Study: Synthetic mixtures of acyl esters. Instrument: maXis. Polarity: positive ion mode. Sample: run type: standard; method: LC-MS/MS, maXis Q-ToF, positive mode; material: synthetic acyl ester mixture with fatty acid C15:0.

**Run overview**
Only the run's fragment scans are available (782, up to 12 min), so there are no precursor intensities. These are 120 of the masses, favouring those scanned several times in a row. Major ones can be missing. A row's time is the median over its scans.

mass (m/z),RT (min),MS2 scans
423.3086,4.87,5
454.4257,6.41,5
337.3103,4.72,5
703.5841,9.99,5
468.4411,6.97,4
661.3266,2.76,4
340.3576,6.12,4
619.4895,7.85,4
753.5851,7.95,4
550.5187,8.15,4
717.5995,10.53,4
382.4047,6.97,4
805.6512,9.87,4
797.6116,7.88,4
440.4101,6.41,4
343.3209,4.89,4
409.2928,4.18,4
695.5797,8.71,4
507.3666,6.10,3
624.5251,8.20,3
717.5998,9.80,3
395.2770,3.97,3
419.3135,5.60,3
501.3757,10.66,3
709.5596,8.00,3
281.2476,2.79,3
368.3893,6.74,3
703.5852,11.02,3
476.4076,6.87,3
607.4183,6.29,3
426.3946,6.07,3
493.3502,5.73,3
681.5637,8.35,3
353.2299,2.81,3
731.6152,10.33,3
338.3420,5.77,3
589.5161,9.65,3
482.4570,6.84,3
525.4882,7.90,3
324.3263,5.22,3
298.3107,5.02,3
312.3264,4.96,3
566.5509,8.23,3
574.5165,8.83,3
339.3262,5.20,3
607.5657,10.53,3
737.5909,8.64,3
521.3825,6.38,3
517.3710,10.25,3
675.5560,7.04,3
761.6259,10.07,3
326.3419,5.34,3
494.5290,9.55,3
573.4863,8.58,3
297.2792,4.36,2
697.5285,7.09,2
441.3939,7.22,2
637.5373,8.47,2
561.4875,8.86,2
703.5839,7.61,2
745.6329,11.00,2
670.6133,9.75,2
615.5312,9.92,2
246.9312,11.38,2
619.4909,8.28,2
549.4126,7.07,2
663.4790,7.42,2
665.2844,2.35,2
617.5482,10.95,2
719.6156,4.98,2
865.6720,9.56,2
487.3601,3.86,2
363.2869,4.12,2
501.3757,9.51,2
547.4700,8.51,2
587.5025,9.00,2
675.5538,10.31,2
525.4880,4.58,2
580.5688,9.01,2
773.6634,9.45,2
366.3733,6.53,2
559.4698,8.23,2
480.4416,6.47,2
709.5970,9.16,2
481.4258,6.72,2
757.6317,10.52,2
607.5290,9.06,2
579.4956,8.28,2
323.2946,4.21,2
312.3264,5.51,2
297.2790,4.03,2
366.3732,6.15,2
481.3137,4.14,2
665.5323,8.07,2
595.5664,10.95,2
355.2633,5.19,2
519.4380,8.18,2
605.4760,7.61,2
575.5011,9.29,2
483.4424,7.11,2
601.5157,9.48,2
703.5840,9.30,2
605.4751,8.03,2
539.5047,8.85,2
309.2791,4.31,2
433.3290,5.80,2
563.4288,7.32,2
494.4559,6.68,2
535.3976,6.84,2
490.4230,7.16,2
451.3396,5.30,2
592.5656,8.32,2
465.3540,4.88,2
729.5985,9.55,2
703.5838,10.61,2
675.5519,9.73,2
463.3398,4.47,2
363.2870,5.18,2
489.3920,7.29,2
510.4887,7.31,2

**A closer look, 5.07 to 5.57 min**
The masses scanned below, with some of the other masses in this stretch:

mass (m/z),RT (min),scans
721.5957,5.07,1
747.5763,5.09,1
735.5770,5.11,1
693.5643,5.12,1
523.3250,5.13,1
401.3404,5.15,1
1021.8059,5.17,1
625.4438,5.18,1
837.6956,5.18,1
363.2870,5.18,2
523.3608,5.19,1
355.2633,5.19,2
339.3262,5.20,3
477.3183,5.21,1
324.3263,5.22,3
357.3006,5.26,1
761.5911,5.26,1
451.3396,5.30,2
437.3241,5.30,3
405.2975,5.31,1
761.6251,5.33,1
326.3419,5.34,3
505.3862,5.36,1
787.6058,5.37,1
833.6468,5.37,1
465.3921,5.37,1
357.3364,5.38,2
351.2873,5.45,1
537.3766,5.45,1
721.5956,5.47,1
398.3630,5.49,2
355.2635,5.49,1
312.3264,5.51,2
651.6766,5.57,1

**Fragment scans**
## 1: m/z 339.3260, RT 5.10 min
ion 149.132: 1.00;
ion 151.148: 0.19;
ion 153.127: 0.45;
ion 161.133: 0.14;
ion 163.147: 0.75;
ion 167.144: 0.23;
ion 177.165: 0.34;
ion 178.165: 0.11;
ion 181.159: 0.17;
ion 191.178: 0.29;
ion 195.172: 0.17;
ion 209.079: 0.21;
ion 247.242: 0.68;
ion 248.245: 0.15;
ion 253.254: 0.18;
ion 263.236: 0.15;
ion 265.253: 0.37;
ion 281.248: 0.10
Likely formula C22H42O2 ([M+H]+, ion C22H43O2+). (p = 0.94). Likely class: Fatty Acyls.
Annotated peaks:
149.132 C11H17+
151.148 C11H19+ loss of C11H24O2
153.127 C10H17O+ loss of C12H26O
161.133 C12H17+
163.147 C12H19+
167.144 C11H19O+ loss of C11H24O
181.159 C12H21O+ loss of C10H22O
253.254 C17H33O+ loss of C5H10O
265.253 C18H33O+ loss of C4H10O
281.248 C18H33O2+ loss of C4H10

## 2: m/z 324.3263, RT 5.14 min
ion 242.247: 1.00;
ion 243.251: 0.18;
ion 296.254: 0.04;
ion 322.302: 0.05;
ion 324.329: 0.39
Composition C21H42NO+; not identified further. (p = 0.99).
Ranked candidates for C21H41NO [M+H]+:
N-cyclohexyl-2-propan-2-yldodecanamide, CCCCCCCCCCC(C(=O)NC1CCCCC1)C(C)C, p=0.17
something else, p=0.83
Annotated peaks:
242.247 C15H32NO+ loss of C6H10
324.329 C21H42NO+ (precursor)

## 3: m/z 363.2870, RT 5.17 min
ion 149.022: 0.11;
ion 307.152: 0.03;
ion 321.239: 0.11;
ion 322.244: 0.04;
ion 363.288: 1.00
Ion formula probably C21H40NaO3+. This scan alone may not settle the call.

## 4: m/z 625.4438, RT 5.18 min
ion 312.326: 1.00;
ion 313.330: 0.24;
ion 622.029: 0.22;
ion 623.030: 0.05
Formula candidates: C34H61N2O8+ 0.09.

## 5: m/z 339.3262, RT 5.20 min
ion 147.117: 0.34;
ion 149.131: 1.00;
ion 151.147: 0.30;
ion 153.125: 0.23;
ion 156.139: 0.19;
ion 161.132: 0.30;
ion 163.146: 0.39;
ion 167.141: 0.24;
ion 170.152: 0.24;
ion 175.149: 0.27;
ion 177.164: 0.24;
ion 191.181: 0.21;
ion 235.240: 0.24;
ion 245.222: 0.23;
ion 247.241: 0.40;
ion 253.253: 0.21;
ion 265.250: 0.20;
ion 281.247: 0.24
Composition C22H43O2+; not identified further. This scan alone may not settle the call.

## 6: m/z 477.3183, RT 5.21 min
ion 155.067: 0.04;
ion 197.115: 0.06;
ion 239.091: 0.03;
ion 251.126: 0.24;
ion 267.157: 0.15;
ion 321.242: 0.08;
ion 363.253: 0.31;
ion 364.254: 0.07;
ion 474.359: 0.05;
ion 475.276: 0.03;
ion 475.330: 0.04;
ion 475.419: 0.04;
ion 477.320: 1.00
Formula candidates: C26H46NaO6+ 0.24.

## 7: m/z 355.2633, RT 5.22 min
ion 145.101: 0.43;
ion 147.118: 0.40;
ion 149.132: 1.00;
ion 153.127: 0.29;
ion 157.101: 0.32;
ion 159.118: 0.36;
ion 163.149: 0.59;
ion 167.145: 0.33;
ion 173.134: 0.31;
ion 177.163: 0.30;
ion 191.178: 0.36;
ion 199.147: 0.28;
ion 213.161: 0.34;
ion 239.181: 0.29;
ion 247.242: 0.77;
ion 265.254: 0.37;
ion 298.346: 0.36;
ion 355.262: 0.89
Composition C24H35O2+; not identified further. (p = 0.98).
Annotated peaks:
145.101 C11H13+
147.118 C11H15+
149.132 C11H17+
153.127 C10H17O+
157.101 C12H13+ loss of C12H22O2
163.149 C12H19+ loss of C12H16O2
177.163 C13H21+ loss of C11H14O2
247.242 C18H31+ loss of C6H4O2
355.262 C24H35O2+ (precursor)

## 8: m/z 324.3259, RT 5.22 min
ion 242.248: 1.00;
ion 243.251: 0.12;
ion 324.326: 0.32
Likely formula C21H41NO ([M+H]+, ion C21H42NO+). (p = 0.96).
Ranked candidates for C21H41NO [M+H]+:
CCCCCCCCCCCCCCC(=O)NC1CCCCC1 (in silico), p=0.10
something else, p=0.90
Annotated peaks:
242.248 C15H32NO+ loss of C6H10
324.326 C21H42NO+ (precursor)

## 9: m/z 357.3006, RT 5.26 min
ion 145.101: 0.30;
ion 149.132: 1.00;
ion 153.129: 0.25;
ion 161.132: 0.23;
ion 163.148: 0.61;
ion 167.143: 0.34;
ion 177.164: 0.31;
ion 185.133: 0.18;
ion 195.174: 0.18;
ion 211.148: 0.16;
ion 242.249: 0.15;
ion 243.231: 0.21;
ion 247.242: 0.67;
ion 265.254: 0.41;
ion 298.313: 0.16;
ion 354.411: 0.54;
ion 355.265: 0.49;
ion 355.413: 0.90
[M+H]+ of 3-hydroxy hexanoic acid-C15:0 (C21H40O4); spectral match. OC(=O)CC(CCC)OC(=O)CCCCCCCCCCCCCC Chain, branch and double-bond positions are not determined.
Annotated peaks:
145.101 C11H13+
149.132 C11H17+
161.132 C12H17+
163.148 C12H19+
167.143 C11H19O+ loss of C10H22O3
177.164 C13H21+
185.133 C14H17+
195.174 C13H23O+ loss of C8H18O3
243.231 C15H31O2+ loss of C6H10O2
247.242 C18H31+

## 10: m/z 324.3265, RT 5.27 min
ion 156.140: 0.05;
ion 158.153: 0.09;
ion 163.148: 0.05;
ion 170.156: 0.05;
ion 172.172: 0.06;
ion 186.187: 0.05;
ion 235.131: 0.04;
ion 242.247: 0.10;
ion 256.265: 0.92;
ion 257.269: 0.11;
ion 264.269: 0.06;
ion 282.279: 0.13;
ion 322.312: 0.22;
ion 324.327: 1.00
Composition C21H42NO+; not identified further.

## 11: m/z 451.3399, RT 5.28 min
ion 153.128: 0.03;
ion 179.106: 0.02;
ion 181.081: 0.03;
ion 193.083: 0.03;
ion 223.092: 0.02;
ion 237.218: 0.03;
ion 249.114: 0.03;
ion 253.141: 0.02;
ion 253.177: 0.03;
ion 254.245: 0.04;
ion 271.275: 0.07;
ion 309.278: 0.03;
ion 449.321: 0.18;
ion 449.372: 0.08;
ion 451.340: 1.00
Neutral losses: C6H12O6 to 271.275. Fragments with one fitting formula: 153.128 C10H17O+.

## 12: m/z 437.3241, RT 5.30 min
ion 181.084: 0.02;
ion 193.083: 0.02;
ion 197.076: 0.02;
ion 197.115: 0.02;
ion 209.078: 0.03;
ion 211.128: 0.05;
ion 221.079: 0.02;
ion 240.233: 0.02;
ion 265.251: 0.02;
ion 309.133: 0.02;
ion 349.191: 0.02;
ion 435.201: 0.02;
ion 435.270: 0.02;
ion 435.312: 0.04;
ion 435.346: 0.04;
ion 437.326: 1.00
Ion formula probably C24H46NaO5+. This ion alone may not settle the call.

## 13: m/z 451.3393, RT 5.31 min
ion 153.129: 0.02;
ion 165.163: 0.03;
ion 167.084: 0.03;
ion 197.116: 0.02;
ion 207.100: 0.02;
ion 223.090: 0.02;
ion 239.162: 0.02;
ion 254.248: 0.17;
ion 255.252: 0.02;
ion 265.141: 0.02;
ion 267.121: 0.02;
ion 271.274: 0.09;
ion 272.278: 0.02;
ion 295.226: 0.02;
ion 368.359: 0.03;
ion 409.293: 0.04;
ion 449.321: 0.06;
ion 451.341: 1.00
Neutral losses: C3H6 to 409.293.

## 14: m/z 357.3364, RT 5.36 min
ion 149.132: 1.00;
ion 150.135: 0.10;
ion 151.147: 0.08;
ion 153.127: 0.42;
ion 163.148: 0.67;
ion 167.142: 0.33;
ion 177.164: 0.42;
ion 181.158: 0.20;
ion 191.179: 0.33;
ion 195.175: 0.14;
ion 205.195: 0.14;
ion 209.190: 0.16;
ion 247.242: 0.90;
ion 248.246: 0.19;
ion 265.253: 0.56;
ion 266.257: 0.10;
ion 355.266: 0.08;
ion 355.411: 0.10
Likely formula C22H44O3 ([M+H]+, ion C22H45O3+). (p = 0.99). Likely class: Fatty Acyls.
Annotated peaks:
149.132 C11H17+
153.127 C10H17O+
163.148 C12H19+
167.142 C11H19O+
177.164 C13H21+
181.158 C12H21O+
191.179 C14H23+
195.175 C13H23O+

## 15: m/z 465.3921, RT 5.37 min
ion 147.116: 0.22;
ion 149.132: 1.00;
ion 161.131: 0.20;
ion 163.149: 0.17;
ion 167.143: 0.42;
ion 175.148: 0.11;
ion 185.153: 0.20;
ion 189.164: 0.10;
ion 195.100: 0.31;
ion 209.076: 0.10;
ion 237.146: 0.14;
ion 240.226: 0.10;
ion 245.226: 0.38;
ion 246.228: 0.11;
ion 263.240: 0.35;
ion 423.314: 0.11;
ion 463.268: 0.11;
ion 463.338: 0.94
Likely formula C29H52O4 ([M+H]+, ion C29H53O4+). (p = 0.74).
Annotated peaks:
147.116 C11H15+
149.132 C11H17+
161.131 C12H17+
163.149 C12H19+
167.143 C11H19O+
175.148 C13H19+
185.153 C11H21O2+
189.164 C14H21+
245.226 C18H29+

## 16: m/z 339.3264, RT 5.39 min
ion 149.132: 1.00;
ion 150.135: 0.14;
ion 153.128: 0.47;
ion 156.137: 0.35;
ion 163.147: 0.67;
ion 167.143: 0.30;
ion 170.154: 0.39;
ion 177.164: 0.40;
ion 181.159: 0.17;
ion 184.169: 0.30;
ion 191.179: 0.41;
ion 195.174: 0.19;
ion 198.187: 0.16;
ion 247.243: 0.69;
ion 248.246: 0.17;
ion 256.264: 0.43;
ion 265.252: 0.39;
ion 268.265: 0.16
Likely formula C22H42O2 ([M+H]+, ion C22H43O2+).

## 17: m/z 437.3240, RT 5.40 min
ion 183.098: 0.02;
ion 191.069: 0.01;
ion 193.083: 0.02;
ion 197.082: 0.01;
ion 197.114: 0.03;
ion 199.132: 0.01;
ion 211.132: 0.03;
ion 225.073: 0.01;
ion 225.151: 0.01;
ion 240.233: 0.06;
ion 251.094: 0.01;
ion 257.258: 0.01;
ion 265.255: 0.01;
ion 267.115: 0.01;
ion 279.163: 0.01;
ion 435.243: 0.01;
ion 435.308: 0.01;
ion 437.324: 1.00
Ion formula probably C24H46NaO5+. This ion alone may not settle the call.

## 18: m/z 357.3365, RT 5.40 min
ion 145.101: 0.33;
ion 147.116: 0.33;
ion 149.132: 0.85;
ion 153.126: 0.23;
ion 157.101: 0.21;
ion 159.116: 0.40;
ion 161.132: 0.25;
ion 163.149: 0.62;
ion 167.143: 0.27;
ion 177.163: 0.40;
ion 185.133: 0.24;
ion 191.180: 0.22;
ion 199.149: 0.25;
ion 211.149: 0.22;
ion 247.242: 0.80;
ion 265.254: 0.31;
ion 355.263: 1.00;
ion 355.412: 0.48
Composition C22H45O3+; not identified further. This ion alone may not settle the call.

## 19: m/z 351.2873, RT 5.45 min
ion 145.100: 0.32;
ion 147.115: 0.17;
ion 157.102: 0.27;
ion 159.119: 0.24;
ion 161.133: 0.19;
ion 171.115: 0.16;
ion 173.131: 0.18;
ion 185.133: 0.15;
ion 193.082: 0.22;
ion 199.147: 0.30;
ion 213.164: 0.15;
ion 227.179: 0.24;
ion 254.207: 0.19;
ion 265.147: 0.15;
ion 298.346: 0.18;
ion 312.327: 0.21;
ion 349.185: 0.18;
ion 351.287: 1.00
Ion formula probably C20H40NaO3+. This ion alone may not settle the call.

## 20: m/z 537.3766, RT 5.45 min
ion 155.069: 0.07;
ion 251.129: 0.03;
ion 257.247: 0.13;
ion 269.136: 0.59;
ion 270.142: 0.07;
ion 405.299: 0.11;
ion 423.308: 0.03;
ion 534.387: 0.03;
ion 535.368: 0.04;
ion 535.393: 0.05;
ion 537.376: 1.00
Ion formula probably C29H54NaO7+. (p = 0.80).
Ranked candidates for C29H54O7 [M+Na]+:
CC(C)CCC(CCC(C)C)OC(=O)CCCCCOC(=O)C(C)(COC(=O)C(C)C)COC(C)C, p=0.12
something else, p=0.88
Annotated peaks:
251.129 C14H19O4+
257.247 C16H33O2+
269.136 C12H22NaO5+
405.299 C23H42NaO4+ loss of C6H12O3
423.308 C23H44NaO5+ loss of C6H10O2
537.376 C29H54NaO7+ (precursor)

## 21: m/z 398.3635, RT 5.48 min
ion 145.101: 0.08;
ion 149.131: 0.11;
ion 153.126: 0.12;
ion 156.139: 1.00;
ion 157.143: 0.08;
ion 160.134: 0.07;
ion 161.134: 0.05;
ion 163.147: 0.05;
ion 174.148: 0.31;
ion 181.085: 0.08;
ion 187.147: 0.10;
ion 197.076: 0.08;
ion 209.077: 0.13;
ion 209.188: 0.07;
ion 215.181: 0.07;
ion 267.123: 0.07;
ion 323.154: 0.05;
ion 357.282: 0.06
Formula candidates: C24H48NO3+ 0.68. Top candidate: [M+H]+ of C24H47NO3. Assuming C24H48NO3+: assigned product ions: 187.147 C14H19+, 174.148 C9H20NO2+, 163.147 C12H19+, 160.134 C8H18NO2+, 156.139 C9H18NO+, 149.131 C11H17+, 145.101 C11H13+.

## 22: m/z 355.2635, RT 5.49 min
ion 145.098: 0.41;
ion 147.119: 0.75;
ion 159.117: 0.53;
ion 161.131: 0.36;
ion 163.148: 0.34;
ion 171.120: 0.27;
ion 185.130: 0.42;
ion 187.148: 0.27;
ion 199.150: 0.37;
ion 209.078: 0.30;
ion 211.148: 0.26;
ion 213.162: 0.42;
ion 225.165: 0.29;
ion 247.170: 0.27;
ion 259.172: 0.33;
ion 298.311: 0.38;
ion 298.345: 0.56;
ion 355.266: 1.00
Composition C24H35O2+; not identified further.

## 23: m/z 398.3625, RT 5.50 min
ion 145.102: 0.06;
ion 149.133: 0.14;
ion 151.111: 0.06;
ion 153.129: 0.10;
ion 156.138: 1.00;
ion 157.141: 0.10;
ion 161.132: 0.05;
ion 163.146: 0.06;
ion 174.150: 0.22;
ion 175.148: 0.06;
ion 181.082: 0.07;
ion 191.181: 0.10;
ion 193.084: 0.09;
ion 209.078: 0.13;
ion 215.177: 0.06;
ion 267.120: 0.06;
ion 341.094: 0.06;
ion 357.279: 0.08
Formula candidates: C24H48NO3+ 0.34. Fragments with one fitting formula: 161.132 C12H17+, 149.133 C11H17+.

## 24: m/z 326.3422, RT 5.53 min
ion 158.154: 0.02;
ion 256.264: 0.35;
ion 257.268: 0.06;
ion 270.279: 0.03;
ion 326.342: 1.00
Likely formula C21H43NO ([M+H]+, ion C21H44NO+). (p = 0.99). Likely class: Fatty Acyls.
Ranked candidates for C21H43NO [M+H]+:
amylamine-C16:0, CCCCCCCCCCCCCCCC(=O)NCCCCC, p=0.16
N-(3-methylbutyl)hexadecanamide, CCCCCCCCCCCCCCCC(=O)NCCC(C)C, p=0.10
CCCCCCCCCCCCCCCC(=O)NCC(C)CC (in silico), p=0.06
something else, p=0.68
Annotated peaks:
158.154 C9H20NO+ loss of C12H24
256.264 C16H34NO+ loss of C5H10
270.279 C17H36NO+ loss of C4H8
326.342 C21H44NO+ (precursor)

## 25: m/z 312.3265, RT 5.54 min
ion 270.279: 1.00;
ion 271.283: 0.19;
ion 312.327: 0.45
Likely formula C20H41NO ([M+H]+, ion C20H42NO+). (p = 0.87).
Annotated peaks:
270.279 C17H36NO+ loss of C3H6
312.327 C20H42NO+ (precursor)

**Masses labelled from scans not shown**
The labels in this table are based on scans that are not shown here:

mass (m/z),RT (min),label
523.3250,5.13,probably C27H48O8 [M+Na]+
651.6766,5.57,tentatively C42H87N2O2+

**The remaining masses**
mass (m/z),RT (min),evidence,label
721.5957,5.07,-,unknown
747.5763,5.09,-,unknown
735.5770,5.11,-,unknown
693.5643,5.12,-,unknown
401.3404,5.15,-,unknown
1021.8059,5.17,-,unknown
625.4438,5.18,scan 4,unknown
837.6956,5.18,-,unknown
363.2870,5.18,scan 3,tentatively C21H40NaO3+
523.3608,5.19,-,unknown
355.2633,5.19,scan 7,C24H35O2+
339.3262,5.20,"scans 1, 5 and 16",probably C22H42O2 [M+H]+
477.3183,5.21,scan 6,unknown
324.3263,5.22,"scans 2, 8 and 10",probably C21H41NO [M+H]+
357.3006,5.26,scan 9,"putatively 3-hydroxy hexanoic acid-C15:0 or an isomer, C21H40O4 [M+H]+"
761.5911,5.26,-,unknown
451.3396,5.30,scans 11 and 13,unknown
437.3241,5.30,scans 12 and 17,tentatively C24H46NaO5+
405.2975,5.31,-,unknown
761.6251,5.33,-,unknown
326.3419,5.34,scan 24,probably C21H43NO [M+H]+
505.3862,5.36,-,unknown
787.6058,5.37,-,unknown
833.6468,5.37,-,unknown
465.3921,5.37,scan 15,probably C29H52O4 [M+H]+
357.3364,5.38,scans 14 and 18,probably C22H44O3 [M+H]+
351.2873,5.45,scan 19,tentatively C20H40NaO3+
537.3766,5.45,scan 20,tentatively C29H54NaO7+
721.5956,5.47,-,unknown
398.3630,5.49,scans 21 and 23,unknown
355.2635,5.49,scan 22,probably C24H35O2+
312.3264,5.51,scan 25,probably C20H41NO [M+H]+